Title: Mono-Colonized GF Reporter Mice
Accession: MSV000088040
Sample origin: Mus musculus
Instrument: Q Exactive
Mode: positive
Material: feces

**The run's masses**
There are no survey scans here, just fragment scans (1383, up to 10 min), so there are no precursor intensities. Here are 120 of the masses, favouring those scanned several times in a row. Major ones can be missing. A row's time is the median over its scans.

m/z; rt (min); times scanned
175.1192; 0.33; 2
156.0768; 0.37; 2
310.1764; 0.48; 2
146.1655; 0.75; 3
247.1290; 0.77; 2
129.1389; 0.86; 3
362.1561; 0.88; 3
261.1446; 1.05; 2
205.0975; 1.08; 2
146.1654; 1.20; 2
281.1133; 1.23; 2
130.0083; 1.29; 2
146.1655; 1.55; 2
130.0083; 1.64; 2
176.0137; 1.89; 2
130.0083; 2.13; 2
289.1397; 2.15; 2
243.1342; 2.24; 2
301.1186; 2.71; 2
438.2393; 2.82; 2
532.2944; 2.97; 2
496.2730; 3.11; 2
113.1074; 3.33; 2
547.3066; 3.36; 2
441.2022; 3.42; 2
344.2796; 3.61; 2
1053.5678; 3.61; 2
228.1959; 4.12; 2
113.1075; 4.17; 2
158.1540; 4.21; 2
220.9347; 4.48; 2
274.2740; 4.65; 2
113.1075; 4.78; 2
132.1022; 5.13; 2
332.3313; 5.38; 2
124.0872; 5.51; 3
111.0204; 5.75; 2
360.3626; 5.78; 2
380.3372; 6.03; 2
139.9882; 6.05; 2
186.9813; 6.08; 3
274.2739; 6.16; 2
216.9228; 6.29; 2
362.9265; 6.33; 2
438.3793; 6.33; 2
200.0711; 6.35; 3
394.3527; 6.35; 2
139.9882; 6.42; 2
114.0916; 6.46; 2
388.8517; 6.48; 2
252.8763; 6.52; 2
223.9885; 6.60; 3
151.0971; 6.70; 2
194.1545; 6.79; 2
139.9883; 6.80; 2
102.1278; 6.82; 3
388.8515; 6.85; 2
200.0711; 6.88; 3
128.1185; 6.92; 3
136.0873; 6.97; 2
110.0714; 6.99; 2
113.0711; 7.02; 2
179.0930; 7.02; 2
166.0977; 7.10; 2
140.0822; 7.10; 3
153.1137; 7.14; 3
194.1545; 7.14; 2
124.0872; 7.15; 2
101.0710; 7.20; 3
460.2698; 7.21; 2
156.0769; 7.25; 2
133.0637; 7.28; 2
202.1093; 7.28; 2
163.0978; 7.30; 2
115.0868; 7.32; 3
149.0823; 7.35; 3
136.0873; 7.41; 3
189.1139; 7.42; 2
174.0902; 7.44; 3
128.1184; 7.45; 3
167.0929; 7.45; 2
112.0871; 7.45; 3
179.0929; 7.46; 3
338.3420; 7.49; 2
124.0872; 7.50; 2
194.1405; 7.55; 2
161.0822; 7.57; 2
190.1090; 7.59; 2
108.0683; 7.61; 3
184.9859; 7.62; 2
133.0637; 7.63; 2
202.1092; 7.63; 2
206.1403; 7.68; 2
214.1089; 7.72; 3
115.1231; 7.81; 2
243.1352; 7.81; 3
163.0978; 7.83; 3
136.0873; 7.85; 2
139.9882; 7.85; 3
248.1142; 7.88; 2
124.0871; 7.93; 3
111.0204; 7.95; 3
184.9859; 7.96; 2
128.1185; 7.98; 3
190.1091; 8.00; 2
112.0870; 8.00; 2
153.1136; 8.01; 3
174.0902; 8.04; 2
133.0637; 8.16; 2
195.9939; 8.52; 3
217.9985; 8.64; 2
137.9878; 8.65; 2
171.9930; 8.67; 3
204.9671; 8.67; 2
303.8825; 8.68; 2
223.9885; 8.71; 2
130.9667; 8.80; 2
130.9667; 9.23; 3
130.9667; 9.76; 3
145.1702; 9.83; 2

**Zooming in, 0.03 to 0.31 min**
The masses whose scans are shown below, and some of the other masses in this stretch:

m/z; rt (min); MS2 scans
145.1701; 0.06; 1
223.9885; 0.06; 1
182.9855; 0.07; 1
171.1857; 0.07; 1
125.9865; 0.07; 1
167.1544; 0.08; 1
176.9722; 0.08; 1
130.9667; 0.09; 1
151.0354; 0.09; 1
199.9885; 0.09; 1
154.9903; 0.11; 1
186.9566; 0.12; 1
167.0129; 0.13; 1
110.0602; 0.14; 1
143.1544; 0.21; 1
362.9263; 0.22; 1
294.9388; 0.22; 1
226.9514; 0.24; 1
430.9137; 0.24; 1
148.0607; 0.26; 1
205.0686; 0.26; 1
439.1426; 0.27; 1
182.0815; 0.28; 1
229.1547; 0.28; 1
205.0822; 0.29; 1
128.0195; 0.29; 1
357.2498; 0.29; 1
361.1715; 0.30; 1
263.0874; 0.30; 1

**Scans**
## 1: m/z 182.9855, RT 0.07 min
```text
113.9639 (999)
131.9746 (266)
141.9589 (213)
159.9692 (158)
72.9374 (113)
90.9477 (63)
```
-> Likely inorganic or metal-containing ion. Estimated probability 0.80.

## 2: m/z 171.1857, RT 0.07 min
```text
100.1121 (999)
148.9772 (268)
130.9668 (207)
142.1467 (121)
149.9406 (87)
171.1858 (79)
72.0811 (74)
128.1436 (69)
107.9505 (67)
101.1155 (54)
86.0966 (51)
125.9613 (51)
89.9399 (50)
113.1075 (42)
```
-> Ion C10H23N2+, likely [M+H]+ of C10H22N2; structure open. Estimated probability 0.87.
Candidates for C10H22N2 [M+H]+, with the chance of each:
N,N,N',N'-tetraethylethene-1,2-diamine, CCN(C=CN(CC)CC)CC 0.17
not listed 0.83
Fragment ions:
171.1858 C10H23N2+ (precursor)
128.1436 C8H18N+
113.1075 C6H13N2+
100.1121 C6H14N+
86.0966 C5H12N+
72.0811 C4H10N+

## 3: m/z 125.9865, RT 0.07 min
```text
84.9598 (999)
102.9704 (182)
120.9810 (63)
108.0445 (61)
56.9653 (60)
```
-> Reads as calcium adduct ion (CaC3H4NO2+). Estimated probability 0.65.

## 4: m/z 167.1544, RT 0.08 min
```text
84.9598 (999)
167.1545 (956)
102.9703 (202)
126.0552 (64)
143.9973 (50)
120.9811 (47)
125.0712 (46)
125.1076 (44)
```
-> Tentative composition C10H19N2+. The call may need more than this one scan. Some main peaks are unassigned, so the spectrum may be mixed.

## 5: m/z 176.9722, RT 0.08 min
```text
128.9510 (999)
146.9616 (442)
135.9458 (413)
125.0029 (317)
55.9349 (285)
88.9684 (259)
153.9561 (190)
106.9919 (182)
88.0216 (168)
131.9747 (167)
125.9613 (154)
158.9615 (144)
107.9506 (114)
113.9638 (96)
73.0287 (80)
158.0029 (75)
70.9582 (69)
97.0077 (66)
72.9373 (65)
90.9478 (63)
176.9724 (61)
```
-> Likely inorganic or metal-containing ion. Estimated probability 0.80.

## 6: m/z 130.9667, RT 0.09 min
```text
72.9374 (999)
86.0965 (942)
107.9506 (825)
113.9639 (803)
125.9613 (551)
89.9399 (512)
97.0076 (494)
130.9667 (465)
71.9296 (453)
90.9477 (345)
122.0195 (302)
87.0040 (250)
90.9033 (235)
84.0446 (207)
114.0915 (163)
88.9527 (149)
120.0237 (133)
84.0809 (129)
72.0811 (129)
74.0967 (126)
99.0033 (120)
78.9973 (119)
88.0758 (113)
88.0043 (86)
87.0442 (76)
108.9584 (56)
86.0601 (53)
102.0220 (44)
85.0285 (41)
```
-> Reads as iron adduct ion (FeC2H5NO2+). Estimated probability 0.97.

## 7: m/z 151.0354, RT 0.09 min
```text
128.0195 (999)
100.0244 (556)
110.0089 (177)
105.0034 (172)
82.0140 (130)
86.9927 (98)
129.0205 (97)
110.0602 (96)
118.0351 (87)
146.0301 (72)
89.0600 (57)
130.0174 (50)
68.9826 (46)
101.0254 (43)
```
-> Reads as magnesium adduct ion (MgC5H7N2O2+). Estimated probability 0.79.

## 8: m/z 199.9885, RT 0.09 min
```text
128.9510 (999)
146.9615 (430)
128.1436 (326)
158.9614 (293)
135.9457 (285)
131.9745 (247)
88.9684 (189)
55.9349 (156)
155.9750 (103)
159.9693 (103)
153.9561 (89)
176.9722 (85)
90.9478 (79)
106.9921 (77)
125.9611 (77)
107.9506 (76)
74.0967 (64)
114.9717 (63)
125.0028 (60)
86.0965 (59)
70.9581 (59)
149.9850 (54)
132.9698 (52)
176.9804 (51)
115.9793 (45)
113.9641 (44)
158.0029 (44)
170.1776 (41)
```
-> Likely inorganic or metal-containing ion. Estimated probability 0.80.

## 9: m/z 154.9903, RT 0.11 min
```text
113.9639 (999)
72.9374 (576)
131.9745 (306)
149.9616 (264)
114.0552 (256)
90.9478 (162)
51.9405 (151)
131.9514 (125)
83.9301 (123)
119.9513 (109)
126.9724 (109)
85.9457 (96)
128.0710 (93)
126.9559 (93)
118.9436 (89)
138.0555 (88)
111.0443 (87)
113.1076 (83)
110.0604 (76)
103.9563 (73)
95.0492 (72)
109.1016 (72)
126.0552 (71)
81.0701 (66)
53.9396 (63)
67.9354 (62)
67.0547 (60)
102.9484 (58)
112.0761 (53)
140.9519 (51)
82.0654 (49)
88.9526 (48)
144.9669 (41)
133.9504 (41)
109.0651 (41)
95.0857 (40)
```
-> Likely inorganic or metal-containing ion. Estimated probability 0.80.

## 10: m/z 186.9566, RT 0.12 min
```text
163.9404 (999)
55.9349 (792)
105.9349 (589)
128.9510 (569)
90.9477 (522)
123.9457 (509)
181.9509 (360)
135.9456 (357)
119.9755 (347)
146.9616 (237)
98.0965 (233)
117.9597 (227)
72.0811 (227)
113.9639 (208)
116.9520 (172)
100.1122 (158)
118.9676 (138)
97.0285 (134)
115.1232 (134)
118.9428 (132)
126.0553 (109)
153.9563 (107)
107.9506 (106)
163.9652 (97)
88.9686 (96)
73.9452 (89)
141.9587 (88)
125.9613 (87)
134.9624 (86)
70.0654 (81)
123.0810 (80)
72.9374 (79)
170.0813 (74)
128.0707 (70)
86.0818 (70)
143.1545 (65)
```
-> Likely inorganic or metal-containing ion. Estimated probability 0.80.

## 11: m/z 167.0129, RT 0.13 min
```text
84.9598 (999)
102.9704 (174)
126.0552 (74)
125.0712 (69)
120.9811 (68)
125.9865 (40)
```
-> Reads as calcium adduct ion (CaC5H7N2O2+). Estimated probability 0.65.

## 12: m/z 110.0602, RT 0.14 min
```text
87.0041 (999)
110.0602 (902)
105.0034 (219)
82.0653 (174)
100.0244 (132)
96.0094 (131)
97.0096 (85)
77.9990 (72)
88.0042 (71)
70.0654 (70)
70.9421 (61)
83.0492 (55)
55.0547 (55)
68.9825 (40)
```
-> The ion is C6H8NO+. A better scan would help confirm this. Some main peaks are unassigned, so the spectrum may be mixed.

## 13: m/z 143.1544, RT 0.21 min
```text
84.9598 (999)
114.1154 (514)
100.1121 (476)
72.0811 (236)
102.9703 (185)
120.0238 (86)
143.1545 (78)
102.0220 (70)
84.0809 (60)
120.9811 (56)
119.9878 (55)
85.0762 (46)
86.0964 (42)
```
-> Ion C8H19N2+, likely [M+H]+ of C8H18N2; structure open. Estimated probability 0.73.
Fragment ions:
143.1545 C8H19N2+ (precursor)
100.1121 C6H14N+
86.0964 C5H12N+
85.0762 C4H9N2+
84.0809 C5H10N+
72.0811 C4H10N+

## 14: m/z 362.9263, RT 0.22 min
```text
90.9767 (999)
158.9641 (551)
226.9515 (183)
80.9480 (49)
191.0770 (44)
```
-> Likely salt cluster ion. Estimated probability 0.80.

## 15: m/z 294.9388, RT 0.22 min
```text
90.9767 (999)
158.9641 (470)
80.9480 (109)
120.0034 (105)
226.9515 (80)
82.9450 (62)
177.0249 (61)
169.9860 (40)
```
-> Likely salt cluster ion. Estimated probability 0.97.

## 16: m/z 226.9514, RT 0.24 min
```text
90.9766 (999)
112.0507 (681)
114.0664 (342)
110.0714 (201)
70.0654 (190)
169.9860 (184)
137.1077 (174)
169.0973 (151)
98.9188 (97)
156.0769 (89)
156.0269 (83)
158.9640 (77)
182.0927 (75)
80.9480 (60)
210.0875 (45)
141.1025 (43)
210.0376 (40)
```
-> Likely salt cluster ion. A better scan would help confirm this. Estimated probability 0.95.

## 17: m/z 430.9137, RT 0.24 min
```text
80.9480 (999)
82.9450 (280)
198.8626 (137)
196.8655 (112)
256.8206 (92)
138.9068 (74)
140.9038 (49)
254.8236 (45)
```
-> Likely salt cluster ion. Estimated probability 0.80.

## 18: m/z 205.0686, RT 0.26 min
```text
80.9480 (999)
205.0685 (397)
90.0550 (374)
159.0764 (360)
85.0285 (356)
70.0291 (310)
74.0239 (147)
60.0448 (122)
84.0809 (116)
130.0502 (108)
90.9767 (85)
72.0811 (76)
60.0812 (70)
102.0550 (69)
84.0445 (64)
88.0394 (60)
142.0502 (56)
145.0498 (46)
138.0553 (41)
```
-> By mass alone: 159.0764 C6H11N2O3+, 130.0502 C5H8NO3+, 102.0550 C4H8NO2+, 88.0394 C3H6NO2+, 84.0809 C5H10N+, 84.0445 C4H6NO+, 74.0239 C2H4NO2+, 70.0291 C3H4NO+, 60.0448 C2H6NO+.

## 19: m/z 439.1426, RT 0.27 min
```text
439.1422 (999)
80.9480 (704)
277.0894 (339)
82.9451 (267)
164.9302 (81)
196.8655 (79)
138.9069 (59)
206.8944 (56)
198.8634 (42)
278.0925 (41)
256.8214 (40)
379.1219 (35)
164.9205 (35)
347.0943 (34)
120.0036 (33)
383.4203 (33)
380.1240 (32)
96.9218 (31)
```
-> Ion C15H28NaO13+, likely [M+Na]+ of C15H28O13; structure open.

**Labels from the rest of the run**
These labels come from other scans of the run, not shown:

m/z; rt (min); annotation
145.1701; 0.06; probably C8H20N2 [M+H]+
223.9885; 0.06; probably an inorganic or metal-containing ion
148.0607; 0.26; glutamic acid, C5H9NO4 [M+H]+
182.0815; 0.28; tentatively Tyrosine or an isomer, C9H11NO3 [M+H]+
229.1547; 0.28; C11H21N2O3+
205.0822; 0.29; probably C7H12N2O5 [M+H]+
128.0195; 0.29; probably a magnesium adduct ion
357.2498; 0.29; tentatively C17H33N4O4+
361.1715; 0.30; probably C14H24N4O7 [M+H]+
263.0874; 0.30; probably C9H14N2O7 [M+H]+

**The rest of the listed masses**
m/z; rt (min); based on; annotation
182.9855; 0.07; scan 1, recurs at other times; probably an inorganic or metal-containing ion (perhaps background, or a peak's tail)
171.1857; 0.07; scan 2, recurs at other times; probably C10H22N2 [M+H]+ (perhaps background, or a peak's tail)
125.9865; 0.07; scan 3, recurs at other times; probably a calcium adduct ion (perhaps background, or a peak's tail)
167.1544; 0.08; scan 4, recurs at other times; tentatively C10H19N2+ (the spectrum may be mixed) (perhaps background, or a peak's tail)
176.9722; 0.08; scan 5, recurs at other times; probably an inorganic or metal-containing ion (perhaps background, or a peak's tail)
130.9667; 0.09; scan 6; probably an iron adduct ion
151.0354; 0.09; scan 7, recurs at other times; probably a magnesium adduct ion (perhaps background, or a peak's tail)
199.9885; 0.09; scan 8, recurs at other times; probably an inorganic or metal-containing ion (perhaps background, or a peak's tail)
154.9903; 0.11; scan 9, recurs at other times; probably an inorganic or metal-containing ion (perhaps background, or a peak's tail)
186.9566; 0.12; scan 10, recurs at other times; probably an inorganic or metal-containing ion (perhaps background, or a peak's tail)
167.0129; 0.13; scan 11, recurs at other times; probably a calcium adduct ion (perhaps background, or a peak's tail)
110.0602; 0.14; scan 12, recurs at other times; probably C6H8NO+ (the spectrum may be mixed) (perhaps background, or a peak's tail)
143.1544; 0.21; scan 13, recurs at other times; probably C8H18N2 [M+H]+ (perhaps background, or a peak's tail)
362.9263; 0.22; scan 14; probably a salt cluster ion
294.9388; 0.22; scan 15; probably a salt cluster ion
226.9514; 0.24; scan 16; probably a salt cluster ion
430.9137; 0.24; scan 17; probably a salt cluster ion
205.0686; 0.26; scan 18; unlabelled
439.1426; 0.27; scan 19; probably C15H28O13 [M+Na]+